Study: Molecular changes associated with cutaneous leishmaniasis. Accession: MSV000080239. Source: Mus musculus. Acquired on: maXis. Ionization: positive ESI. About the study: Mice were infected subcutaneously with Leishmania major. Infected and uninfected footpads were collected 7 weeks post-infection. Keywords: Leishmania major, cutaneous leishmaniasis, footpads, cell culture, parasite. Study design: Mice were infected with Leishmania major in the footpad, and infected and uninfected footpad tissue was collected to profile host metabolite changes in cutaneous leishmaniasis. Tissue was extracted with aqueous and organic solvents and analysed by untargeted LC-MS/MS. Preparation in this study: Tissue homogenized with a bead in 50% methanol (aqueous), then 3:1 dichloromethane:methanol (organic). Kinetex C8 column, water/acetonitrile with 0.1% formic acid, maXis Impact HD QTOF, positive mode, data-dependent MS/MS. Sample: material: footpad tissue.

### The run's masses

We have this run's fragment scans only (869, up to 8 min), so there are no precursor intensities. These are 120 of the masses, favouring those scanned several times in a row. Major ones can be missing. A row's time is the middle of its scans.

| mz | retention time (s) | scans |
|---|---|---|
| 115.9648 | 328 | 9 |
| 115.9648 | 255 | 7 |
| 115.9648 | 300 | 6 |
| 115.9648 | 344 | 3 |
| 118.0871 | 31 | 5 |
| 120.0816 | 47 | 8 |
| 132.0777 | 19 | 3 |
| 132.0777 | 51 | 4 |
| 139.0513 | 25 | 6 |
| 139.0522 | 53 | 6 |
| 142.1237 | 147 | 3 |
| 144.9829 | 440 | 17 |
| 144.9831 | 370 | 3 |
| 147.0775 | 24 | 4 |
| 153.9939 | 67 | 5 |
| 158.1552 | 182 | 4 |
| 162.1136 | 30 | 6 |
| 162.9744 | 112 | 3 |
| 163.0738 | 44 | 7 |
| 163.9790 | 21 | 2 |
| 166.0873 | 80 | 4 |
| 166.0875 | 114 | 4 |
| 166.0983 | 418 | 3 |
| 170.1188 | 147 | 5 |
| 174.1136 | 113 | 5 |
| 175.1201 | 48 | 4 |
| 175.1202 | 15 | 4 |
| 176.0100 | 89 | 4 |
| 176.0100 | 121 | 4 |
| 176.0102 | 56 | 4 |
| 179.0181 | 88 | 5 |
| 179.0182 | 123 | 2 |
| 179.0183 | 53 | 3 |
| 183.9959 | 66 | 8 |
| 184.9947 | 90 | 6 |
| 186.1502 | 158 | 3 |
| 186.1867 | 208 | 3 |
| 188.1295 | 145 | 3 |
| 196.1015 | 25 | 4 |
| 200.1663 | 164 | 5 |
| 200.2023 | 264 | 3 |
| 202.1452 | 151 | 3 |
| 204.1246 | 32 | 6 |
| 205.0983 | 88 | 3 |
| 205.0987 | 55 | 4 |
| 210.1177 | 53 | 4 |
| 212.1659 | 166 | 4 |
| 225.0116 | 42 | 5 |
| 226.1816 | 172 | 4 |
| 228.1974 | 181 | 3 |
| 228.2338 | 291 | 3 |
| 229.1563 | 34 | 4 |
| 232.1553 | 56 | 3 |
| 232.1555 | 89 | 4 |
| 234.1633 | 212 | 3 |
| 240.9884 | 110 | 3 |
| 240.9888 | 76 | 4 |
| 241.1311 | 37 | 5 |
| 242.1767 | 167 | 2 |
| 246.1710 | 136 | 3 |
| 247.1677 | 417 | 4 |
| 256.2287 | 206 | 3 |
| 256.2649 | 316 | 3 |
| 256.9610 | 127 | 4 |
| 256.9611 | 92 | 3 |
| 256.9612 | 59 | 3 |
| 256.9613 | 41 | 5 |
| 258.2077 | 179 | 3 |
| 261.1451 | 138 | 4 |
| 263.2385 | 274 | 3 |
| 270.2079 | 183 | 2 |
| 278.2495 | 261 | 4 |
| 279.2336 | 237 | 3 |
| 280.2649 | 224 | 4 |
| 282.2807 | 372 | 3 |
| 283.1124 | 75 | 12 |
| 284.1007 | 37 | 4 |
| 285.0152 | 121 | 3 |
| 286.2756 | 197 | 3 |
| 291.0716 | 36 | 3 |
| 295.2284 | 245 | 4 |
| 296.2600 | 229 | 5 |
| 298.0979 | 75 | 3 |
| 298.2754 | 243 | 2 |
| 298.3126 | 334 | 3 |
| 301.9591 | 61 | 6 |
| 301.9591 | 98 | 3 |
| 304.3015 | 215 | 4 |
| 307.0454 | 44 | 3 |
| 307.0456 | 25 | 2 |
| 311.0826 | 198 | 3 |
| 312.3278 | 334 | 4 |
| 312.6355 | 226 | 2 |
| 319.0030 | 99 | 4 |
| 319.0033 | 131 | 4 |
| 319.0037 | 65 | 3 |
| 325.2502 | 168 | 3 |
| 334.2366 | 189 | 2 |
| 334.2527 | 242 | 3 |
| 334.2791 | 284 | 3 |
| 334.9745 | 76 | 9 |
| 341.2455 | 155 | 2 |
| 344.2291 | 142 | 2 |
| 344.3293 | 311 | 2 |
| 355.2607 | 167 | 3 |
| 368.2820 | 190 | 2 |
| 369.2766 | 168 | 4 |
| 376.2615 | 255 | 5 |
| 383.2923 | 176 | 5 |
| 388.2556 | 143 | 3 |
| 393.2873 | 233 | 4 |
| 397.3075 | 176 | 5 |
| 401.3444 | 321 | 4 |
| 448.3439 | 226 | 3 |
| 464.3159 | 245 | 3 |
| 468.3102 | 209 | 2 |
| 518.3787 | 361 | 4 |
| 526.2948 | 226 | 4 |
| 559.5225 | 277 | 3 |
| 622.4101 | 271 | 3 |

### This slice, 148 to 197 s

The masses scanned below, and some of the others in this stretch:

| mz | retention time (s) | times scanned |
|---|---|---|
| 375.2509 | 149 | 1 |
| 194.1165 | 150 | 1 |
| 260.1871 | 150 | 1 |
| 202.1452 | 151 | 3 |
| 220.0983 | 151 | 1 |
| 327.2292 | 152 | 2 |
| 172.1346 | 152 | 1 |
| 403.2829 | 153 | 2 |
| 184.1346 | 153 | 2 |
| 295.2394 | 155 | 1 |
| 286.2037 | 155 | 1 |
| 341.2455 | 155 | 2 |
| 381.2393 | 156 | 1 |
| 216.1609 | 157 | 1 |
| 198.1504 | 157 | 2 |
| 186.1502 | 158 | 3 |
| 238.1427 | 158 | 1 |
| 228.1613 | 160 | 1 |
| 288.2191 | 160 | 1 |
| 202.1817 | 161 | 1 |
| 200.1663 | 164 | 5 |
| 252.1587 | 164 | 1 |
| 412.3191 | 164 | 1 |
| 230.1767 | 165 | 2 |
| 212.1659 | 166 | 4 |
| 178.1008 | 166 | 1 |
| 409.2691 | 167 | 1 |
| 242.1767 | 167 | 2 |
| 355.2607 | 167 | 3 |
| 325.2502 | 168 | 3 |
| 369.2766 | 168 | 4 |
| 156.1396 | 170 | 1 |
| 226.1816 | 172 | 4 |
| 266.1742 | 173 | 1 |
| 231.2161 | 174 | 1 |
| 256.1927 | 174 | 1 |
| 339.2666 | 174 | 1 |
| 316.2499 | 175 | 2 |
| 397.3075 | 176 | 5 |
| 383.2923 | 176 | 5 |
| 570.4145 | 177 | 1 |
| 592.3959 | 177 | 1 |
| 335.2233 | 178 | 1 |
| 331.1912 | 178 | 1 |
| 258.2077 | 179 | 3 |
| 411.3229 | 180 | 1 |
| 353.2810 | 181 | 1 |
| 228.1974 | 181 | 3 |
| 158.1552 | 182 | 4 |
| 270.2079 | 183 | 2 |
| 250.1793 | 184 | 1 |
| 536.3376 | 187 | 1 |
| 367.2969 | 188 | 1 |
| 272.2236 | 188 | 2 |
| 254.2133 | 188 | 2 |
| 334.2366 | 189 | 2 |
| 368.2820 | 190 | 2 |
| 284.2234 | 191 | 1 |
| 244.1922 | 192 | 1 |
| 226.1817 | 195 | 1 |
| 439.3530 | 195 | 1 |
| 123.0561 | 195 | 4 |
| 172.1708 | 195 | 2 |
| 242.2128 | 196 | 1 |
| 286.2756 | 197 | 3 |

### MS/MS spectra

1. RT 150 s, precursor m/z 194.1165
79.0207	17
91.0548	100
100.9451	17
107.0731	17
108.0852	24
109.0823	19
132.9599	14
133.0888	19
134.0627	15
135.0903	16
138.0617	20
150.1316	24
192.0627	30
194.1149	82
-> Tentative composition C11H16NO2+. Another ion of the same compound would help confirm this.

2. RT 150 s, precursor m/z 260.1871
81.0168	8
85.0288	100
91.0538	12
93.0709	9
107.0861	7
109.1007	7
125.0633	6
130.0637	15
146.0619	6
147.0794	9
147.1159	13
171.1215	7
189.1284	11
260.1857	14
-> Tentative composition C13H26NO4+.
Fragment ions: 85.0288: C4H5O2+; 91.0538: C7H7+; 93.0709: C7H9+; 107.0861: C8H11+; 109.1007: C8H13+; 130.0637: C9H8N+; 147.0794: C10H11O+; 147.1159: C11H15+; 189.1284: C13H17O+; 260.1857: precursor

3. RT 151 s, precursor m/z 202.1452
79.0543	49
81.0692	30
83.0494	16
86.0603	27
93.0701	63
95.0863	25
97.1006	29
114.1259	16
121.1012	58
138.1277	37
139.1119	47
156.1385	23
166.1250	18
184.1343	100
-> Ion C10H20NO3+, likely [M+H]+ of C10H19NO3; structure open. Class: Fatty Acyls. This scan alone may not settle the call.
Fragment ions: 79.0543: C6H7+; 81.0692: C6H9+; 83.0494: C5H7O+; 86.0603: C4H8NO+; 93.0701: C7H9+; 95.0863: C7H11+; 97.1006: C7H13+; 121.1012: C9H13+; 138.1277: C9H16N+ (CH2O2 + H2O lost); 139.1119: C9H15O+ (CH5NO2 lost); 156.1385: C9H18NO+ (CH2O2 lost); 166.1250: C10H16NO+ (2 H2O lost); 184.1343: C10H18NO2+ (H2O lost)
Candidates for C10H19NO3 [M+H]+, with the chance of each: 10-amino-10-oxodecanoic acid, NC(=O)CCCCCCCCC(=O)O, p=32%; none of these, p=68%

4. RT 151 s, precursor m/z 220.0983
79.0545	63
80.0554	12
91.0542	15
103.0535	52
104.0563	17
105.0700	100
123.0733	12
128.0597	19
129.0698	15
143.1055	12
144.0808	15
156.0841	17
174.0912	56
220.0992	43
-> Tentative composition C12H14NO3+.
Fragment ions: 79.0545: C6H7+; 91.0542: C7H7+; 103.0535: C8H7+; 105.0700: C8H9+; 129.0698: C10H9+ (C2H5NO3 lost); 144.0808: C10H10N+ (C2H4O3 lost); 174.0912: C11H12NO+ (CH2O2 lost); 220.0992: precursor

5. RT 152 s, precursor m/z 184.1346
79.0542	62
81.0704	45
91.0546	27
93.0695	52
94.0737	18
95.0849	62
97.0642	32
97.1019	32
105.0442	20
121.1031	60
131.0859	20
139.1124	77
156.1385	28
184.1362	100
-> Comes out with scan 3, and together they fit one molecule, C10H19NO3, as [M+H]+ there and [M+H-H2O]+ here. Going by this scan only: Precursor loses CO to 156.1385, CH3NO to 139.1124. Candidate ion formulas, none certain: C10H18NO2+, score 0.78. Under C10H18NO2+: assigned ions: 156.1385 C9H18NO+, 139.1124 C9H15O+, 131.0859 C10H11+, 121.1031 C9H13+, 97.1019 C7H13+, 97.0642 C6H9O+, 95.0849 C7H11+, 93.0695 C7H9+, 91.0546 C7H7+, 81.0704 C6H9+, 79.0542 C6H7+. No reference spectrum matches. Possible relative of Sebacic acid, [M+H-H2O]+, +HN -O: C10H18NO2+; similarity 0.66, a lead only.

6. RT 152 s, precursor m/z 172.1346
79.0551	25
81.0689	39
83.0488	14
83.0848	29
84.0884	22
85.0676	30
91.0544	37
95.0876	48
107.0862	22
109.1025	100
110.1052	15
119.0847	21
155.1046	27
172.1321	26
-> Ion C9H18NO2+, likely [M+NH4]+ of C9H14O2; structure open.
Fragment ions: 79.0551: C6H7+; 81.0689: C6H9+ (C3H9NO2 lost); 83.0488: C5H7O+ (C4H11NO lost); 83.0848: C6H11+ (C3H7NO2 lost); 91.0544: C7H7+; 95.0876: C7H11+ (C2H7NO2 lost); 107.0862: C8H11+; 109.1025: C8H13+ (CH5NO2 lost); 119.0847: C9H11+ (2 H2O + NH3 lost); 172.1321: precursor

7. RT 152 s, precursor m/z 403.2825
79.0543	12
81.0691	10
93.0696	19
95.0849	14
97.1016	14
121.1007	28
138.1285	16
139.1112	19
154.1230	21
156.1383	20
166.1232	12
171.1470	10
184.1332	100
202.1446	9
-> Comes out with scan 3, and together they fit one molecule, C10H19NO3, as [M+H]+ there and [2M+H]+ here. So this ion is probably C20H39N2O6+.
Fragment ions: 79.0543: C6H7+; 81.0691: C6H9+; 93.0696: C7H9+; 95.0849: C7H11+; 97.1016: C7H13+; 121.1007: C9H13+; 138.1285: C9H16N+; 139.1112: C9H15O+; 154.1230: C9H16NO+; 156.1383: C9H18NO+; 166.1232: C10H16NO+; 184.1332: C10H18NO2+; 202.1446: C10H20NO3+

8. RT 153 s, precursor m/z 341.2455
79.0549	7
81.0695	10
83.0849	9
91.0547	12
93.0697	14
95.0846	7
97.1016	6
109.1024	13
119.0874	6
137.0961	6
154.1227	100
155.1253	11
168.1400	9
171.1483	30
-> Ion C18H33N2O4+, likely [M+H]+ of C18H32N2O4; structure open.
Fragment ions: 79.0549: C6H7+; 81.0695: C6H9+; 83.0849: C6H11+; 91.0547: C7H7+; 93.0697: C7H9+; 95.0846: C7H11+; 97.1016: C7H13+; 109.1024: C8H13+; 119.0874: C9H11+; 137.0961: C9H13O+; 154.1227: C9H16NO+; 168.1400: C10H18NO+; 171.1483: C9H19N2O+

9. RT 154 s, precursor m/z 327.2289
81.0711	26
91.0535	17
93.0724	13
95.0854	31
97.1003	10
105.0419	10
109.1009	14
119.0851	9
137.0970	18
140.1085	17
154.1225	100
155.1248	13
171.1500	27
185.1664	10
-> Tentative composition C17H31N2O4+.
Fragment ions: 81.0711: C6H9+; 91.0535: C7H7+; 95.0854: C7H11+; 97.1003: C7H13+; 109.1009: C8H13+; 119.0851: C9H11+; 137.0970: C9H13O+; 140.1085: C8H14NO+; 154.1225: C9H16NO+; 171.1500: C9H19N2O+; 185.1664: C10H21N2O+

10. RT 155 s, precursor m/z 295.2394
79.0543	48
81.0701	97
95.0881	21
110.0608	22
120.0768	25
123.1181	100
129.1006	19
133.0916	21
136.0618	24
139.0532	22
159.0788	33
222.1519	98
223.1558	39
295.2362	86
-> Low-mass fragments fit 123.1181 C9H15+. Candidate ion formulas, none certain: C17H31N2O2+, score 0.22. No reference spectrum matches.

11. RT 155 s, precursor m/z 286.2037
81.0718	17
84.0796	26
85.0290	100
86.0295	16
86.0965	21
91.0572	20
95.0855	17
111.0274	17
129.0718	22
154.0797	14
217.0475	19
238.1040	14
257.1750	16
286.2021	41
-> Low-mass fragments fit 86.0965 C5H12N+, 84.0796 C5H10N+, 81.0718 C6H9+. Commonly read as 86.0965 (leucine or isoleucine immonium), 84.0796 (lysine or pipecolate immonium), though other structures fit. Candidate ion formulas, none certain: C15H28NO4+, score 0.14. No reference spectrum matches.

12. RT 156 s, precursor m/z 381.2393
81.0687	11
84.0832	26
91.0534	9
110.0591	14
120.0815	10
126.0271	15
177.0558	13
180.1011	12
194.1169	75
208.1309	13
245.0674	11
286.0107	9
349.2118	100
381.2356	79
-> Precursor loses CH4O to 349.2118. Formula: undetermined. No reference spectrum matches.

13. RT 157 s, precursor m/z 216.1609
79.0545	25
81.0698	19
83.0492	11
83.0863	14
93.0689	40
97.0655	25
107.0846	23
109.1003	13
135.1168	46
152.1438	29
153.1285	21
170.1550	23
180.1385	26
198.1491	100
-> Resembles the [M+H]+ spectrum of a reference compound (CCCC(C)CC(CN)CC(=O)O, m/z 188.1645); the precursor differs by +CO. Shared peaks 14, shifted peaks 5. Ion C11H22NO3+, neutral C11H21NO3. The link is tentative.
Fragment ions: 79.0545: C6H7+; 81.0698: C6H9+; 83.0492: C5H7O+; 83.0863: C6H11+; 93.0689: C7H9+; 97.0655: C6H9O+; 107.0846: C8H11+; 109.1003: C8H13+; 135.1168: C10H15+; 152.1438: C10H18N+ (CH2O2 + H2O lost); 153.1285: C10H17O+ (CH5NO2 lost); 170.1550: C10H20NO+ (CH2O2 lost); 180.1385: C11H18NO+ (2 H2O lost); 198.1491: C11H20NO2+ (H2O lost)

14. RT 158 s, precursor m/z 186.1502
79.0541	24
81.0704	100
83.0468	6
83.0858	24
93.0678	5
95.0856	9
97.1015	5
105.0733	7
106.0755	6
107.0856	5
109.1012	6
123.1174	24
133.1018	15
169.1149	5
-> The ion is C10H20NO2+.
Fragment ions: 79.0541: C6H7+; 81.0704: C6H9+; 83.0858: C6H11+; 95.0856: C7H11+ (C3H9NO2 lost); 97.1015: C7H13+ (C3H7NO2 lost); 107.0856: C8H11+; 109.1012: C8H13+ (C2H7NO2 lost); 123.1174: C9H15+ (CH5NO2 lost); 133.1018: C10H13+ (2 H2O + NH3 lost)
Candidates for C10H19NO2 [M+H]+, with the chance of each: Atagabalin, CC1CC(CN)(CC(=O)O)CC1C, p=26%; none of these, p=74%

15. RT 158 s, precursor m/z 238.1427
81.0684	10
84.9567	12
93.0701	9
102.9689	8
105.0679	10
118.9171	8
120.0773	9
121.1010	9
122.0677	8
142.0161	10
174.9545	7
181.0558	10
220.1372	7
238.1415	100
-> Appears at about the same time as scan 13, and the two masses fit one molecule, C11H21NO3, as [M+H]+ there and [M+Na]+ here. The ion is then C11H21NNaO3+.

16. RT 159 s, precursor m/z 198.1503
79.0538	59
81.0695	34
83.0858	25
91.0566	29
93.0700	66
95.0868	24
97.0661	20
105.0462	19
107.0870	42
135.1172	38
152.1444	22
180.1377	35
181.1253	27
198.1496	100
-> Appears at about the same time as scan 13, and together they fit one molecule, C11H21NO3, as [M+H]+ there and [M+H-H2O]+ here. So this ion is probably C11H20NO2+.
Fragment ions: 79.0538: C6H7+; 81.0695: C6H9+; 83.0858: C6H11+; 93.0700: C7H9+; 95.0868: C7H11+; 97.0661: C6H9O+; 107.0870: C8H11+ (C3H9NO2 lost); 135.1172: C10H15+ (CH5NO2 lost); 152.1444: C10H18N+ (CH2O2 lost); 180.1377: C11H18NO+ (H2O lost); 198.1496: precursor

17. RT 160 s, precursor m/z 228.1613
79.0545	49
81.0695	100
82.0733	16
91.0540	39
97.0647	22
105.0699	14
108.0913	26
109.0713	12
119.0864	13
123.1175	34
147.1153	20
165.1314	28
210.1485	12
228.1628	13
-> The ion is C12H22NO3+.
Fragment ions: 79.0545: C6H7+; 81.0695: C6H9+; 91.0540: C7H7+; 97.0647: C6H9O+; 105.0699: C8H9+; 119.0864: C9H11+; 123.1175: C9H15+; 210.1485: C12H20NO2+ (H2O lost); 228.1628: precursor

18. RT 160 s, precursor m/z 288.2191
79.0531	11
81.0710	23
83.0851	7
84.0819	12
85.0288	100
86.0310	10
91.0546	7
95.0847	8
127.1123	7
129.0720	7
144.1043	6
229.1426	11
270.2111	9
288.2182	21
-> The ion is C15H30NO4+.
Fragment ions: 79.0531: C6H7+; 81.0710: C6H9+; 83.0851: C6H11+; 84.0819: C5H10N+; 85.0288: C4H5O2+; 91.0546: C7H7+; 95.0847: C7H11+; 127.1123: C8H15O+; 129.0720: C10H9+; 229.1426: C12H21O4+ (C3H9N lost); 288.2182: precursor

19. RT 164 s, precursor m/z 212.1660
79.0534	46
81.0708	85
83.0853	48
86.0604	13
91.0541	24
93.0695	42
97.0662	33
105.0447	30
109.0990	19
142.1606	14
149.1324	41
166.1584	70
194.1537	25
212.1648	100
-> The ion is C12H22NO2+.
Fragment ions: 79.0534: C6H7+; 81.0708: C6H9+; 83.0853: C6H11+; 86.0604: C4H8NO+; 91.0541: C7H7+; 93.0695: C7H9+; 97.0662: C6H9O+; 142.1606: C9H20N+ (C3H2O2 lost); 149.1324: C11H17+ (CH5NO2 lost); 166.1584: C11H20N+ (CH2O2 lost); 194.1537: C12H20NO+ (H2O lost); 212.1648: precursor

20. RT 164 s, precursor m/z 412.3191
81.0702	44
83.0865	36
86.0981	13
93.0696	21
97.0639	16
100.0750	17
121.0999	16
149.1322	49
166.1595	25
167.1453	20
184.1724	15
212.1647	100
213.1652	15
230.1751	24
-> Low-mass fragments fit 167.1453 C11H19O+, 86.0981 C5H12N+, 83.0865 C6H11+. Candidate ion formulas, none certain: C27H42NO2+, score 0.48; C22H42N3O4+, score 0.09. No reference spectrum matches.

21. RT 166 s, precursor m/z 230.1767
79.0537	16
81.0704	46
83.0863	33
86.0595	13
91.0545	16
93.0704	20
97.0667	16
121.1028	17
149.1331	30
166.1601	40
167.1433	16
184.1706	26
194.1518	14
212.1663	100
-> The ion is C12H24NO3+.
Fragment ions: 79.0537: C6H7+; 81.0704: C6H9+; 83.0863: C6H11+; 86.0595: C4H8NO+; 91.0545: C7H7+; 93.0704: C7H9+; 97.0667: C6H9O+; 121.1028: C9H13+; 149.1331: C11H17+; 166.1601: C11H20N+ (CH2O2 + H2O lost); 167.1433: C11H19O+ (CH5NO2 lost); 184.1706: C11H22NO+ (CH2O2 lost); 212.1663: C12H22NO2+ (H2O lost)

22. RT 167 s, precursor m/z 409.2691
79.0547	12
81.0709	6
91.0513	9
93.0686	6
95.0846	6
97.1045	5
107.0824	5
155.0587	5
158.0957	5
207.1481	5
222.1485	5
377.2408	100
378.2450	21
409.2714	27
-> Precursor loses CH4O to 377.2408. Low-mass fragments fit 81.0709 C6H9+. Candidate ion formulas, none certain: C22H37N2O5+, score 0.13. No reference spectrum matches.

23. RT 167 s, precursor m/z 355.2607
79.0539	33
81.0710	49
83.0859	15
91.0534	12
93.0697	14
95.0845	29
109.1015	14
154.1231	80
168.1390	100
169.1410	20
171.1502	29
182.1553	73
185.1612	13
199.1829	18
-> The ion is C19H35N2O4+.
Fragment ions: 79.0539: C6H7+; 81.0710: C6H9+; 83.0859: C6H11+; 91.0534: C7H7+; 93.0697: C7H9+; 95.0845: C7H11+; 109.1015: C8H13+; 154.1231: C9H16NO+; 168.1390: C10H18NO+; 171.1502: C9H19N2O+; 182.1553: C11H20NO+; 199.1829: C11H23N2O+

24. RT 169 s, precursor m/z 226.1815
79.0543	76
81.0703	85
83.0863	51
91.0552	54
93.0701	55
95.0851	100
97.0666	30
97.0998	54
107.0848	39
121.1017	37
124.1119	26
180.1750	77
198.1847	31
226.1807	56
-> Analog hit: Brassylic acid | O=C(O)CCCCCCCCCCCC(=O)O | [M+H-H2O]+ | delta -0.9840 | +HN -O. (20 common, 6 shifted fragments) That gives C13H24NO2+. Treat the relationship as a lead only.
Fragment ions: 79.0543: C6H7+; 81.0703: C6H9+; 83.0863: C6H11+; 91.0552: C7H7+; 93.0701: C7H9+; 95.0851: C7H11+; 97.0666: C6H9O+; 97.0998: C7H13+; 107.0848: C8H11+; 121.1017: C9H13+; 124.1119: C8H14N+; 180.1750: C12H22N+ (CH2O2 lost); 226.1807: precursor

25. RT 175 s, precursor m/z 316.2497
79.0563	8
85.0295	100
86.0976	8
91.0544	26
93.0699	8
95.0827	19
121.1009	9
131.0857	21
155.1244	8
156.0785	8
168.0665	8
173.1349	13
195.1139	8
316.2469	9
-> Tentative composition C17H34NO4+.
Fragment ions: 79.0563: C6H7+; 85.0295: C4H5O2+; 86.0976: C5H12N+; 91.0544: C7H7+; 93.0699: C7H9+; 121.1009: C9H13+; 131.0857: C10H11+; 173.1349: C13H17+; 316.2469: precursor

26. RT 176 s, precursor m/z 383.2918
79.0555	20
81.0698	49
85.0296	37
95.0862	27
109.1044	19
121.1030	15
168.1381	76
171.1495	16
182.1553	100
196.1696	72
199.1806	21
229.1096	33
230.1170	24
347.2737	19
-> The ion is C21H39N2O4+.
Fragment ions: 79.0555: C6H7+; 81.0698: C6H9+; 85.0296: C4H5O2+; 95.0862: C7H11+; 121.1030: C9H13+; 168.1381: C10H18NO+; 171.1495: C9H19N2O+; 182.1553: C11H20NO+; 196.1696: C12H22NO+; 199.1806: C11H23N2O+; 347.2737: C21H35N2O2+ (2 H2O lost)

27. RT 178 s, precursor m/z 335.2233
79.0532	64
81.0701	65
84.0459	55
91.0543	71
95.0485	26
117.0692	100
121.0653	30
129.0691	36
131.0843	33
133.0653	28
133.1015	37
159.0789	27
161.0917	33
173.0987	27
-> The ion is C20H31O4+.
Fragment ions: 79.0532: C6H7+; 81.0701: C6H9+; 91.0543: C7H7+; 95.0485: C6H7O+; 117.0692: C9H9+; 121.0653: C8H9O+; 129.0691: C10H9+; 131.0843: C10H11+; 133.0653: C9H9O+; 133.1015: C10H13+

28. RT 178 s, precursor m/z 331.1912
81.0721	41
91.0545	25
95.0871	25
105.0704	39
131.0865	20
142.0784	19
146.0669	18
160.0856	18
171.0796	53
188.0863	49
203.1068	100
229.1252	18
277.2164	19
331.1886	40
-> Tentative composition C20H27O4+.
Fragment ions: 91.0545: C7H7+; 95.0871: C7H11+; 105.0704: C8H9+; 131.0865: C10H11+; 171.0796: C12H11O+; 203.1068: C13H15O2+; 229.1252: C15H17O2+; 331.1886: precursor

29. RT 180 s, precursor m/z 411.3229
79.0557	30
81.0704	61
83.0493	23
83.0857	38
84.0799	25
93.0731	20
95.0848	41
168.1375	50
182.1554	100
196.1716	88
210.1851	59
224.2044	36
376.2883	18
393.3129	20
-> C23H43N2O4+ fits the precursor's mass; [M+H]+ of C23H42N2O4. Structure not assigned.
Fragment ions: 79.0557: C6H7+; 81.0704: C6H9+; 83.0493: C5H7O+; 83.0857: C6H11+; 84.0799: C5H10N+; 95.0848: C7H11+; 168.1375: C10H18NO+; 182.1554: C11H20NO+; 196.1716: C12H22NO+; 210.1851: C13H24NO+; 376.2883: C23H38NO3+ (H2O + NH3 lost); 393.3129: C23H41N2O3+ (H2O lost)

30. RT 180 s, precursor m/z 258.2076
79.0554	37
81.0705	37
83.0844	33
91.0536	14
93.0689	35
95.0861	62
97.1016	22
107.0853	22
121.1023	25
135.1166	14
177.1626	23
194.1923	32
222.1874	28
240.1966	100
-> Ion C14H28NO3+, likely [M+H]+ of C14H27NO3; structure open. Class: Fatty Acyls.
Fragment ions: 79.0554: C6H7+; 81.0705: C6H9+; 83.0844: C6H11+; 91.0536: C7H7+; 93.0689: C7H9+; 95.0861: C7H11+; 97.1016: C7H13+; 107.0853: C8H11+; 121.1023: C9H13+; 135.1166: C10H15+; 177.1626: C13H21+; 194.1923: C13H24N+ (CH2O2 + H2O lost); 222.1874: C14H24NO+ (2 H2O lost); 240.1966: C14H26NO2+ (H2O lost)
Candidates for C14H27NO3 [M+H]+, with the chance of each: 14-amino-14-oxotetradecanoic acid, NC(=O)CCCCCCCCCCCCC(=O)O (in silico), p=12%; 14-amino-7-oxotetradecanoic acid, NCCCCCCCC(=O)CCCCCC(=O)O, p=6%; none of these, p=82%

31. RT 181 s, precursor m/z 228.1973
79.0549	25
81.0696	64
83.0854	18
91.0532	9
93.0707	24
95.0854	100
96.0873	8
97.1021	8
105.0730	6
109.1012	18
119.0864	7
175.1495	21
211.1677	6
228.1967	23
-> The ion is C13H26NO2+.
Fragment ions: 79.0549: C6H7+; 81.0696: C6H9+; 83.0854: C6H11+; 91.0532: C7H7+; 93.0707: C7H9+; 95.0854: C7H11+; 97.1021: C7H13+; 109.1012: C8H13+; 119.0864: C9H11+; 175.1495: C13H19+ (2 H2O + NH3 lost); 211.1677: C13H23O2+ (NH3 lost); 228.1967: precursor

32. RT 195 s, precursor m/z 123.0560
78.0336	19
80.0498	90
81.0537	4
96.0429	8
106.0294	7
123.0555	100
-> C6H6N2O, seen as [M+H]+; assigned to Nicotinamide, NC(=O)c1cccnc1. Class: Pyridines and derivatives.
Fragment ions: 78.0336: C5H4N+ (CH3NO lost); 80.0498: C5H6N+ (HNCO lost); 96.0429: C5H6NO+ (HCN lost); 106.0294: C6H4NO+ (NH3 lost); 123.0555: precursor
Candidates for C6H6N2O [M+H]+, with the chance of each: Nicotinamide, NC(=O)c1cccnc1, p=90%; none of these, p=10%

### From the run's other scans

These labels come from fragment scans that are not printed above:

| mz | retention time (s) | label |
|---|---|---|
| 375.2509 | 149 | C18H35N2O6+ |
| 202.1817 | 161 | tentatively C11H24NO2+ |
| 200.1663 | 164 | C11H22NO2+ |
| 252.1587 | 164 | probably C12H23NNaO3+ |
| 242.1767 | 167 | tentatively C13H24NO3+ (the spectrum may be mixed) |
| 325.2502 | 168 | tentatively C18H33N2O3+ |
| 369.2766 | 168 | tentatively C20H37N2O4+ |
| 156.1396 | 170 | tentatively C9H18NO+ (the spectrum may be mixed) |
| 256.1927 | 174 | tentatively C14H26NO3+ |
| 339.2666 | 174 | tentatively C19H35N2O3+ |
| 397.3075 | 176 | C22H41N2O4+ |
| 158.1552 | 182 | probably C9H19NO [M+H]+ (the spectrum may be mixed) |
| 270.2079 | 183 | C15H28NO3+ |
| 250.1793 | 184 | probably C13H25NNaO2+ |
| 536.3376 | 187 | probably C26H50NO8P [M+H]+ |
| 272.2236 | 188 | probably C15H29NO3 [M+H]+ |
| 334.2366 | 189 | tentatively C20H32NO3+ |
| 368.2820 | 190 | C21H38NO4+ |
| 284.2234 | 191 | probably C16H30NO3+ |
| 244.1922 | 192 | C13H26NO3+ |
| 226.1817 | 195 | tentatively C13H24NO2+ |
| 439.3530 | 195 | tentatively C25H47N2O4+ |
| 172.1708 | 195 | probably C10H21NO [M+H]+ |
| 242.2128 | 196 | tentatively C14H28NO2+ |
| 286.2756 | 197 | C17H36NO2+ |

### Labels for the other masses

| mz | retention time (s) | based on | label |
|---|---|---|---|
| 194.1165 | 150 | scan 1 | tentatively C11H16NO2+ |
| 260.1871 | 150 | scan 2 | tentatively C13H26NO4+ |
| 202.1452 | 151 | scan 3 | probably C10H19NO3 [M+H]+ |
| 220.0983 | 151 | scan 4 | tentatively C12H14NO3+ |
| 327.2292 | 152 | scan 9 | tentatively C17H31N2O4+ |
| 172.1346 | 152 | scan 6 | probably C9H14O2 [M+NH4]+ |
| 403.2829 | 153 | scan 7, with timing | probably [2M+H]+ of the molecule that gives 202.1452 (C10H19NO3) |
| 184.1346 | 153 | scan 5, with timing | probably [M+H-H2O]+ of the molecule that gives 202.1452 (C10H19NO3) |
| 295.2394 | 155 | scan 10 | unlabelled |
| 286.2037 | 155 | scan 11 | unlabelled |
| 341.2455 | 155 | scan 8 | probably C18H32N2O4 [M+H]+ |
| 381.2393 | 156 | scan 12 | unlabelled |
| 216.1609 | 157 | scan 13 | probably C11H21NO3 [M+H]+ |
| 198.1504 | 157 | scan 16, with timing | probably [M+H-H2O]+ of the molecule that gives 216.1609 (C11H21NO3) |
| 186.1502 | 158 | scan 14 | C10H20NO2+ |
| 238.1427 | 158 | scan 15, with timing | probably [M+Na]+ of the molecule that gives 216.1609 (C11H21NO3) |
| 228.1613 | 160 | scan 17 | C12H22NO3+ |
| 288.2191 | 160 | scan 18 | C15H30NO4+ |
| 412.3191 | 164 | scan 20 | unlabelled |
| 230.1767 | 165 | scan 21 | C12H24NO3+ |
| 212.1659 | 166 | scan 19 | C12H22NO2+ |
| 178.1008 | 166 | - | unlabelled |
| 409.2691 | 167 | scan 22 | unlabelled |
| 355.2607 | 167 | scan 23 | C19H35N2O4+ |
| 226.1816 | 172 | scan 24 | C13H24NO2+ |
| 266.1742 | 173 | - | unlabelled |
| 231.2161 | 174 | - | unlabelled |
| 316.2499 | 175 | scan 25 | tentatively C17H34NO4+ |
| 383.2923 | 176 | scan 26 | C21H39N2O4+ |
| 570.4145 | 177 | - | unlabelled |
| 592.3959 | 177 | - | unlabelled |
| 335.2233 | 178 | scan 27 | C20H31O4+ |
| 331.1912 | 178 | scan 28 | tentatively C20H27O4+ |
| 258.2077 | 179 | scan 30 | probably C14H27NO3 [M+H]+ |
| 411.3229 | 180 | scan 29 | probably C23H42N2O4 [M+H]+ |
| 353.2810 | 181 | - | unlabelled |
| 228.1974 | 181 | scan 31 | C13H26NO2+ |
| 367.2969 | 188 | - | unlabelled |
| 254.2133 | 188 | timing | probably [M+H-H2O]+ of the molecule that gives 272.2236 (C15H29NO3) |
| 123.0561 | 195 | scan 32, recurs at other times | Nicotinamide, C6H6N2O [M+H]+ (perhaps background, or a peak's tail) |

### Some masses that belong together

- At 151 s, 3 masses probably come from one molecule, C10H19NO3: 202.1452 [M+H]+, 184.1346 [M+H-H2O]+ and 403.2829 [2M+H]+.
- At 157 s, 3 masses probably come from one molecule, C11H21NO3: 216.1609 [M+H]+, 238.1427 [M+Na]+ and 198.1504 [M+H-H2O]+.
- At 188 s, 2 masses probably come from one molecule, C15H29NO3: 272.2236 [M+H]+ and 254.2133 [M+H-H2O]+.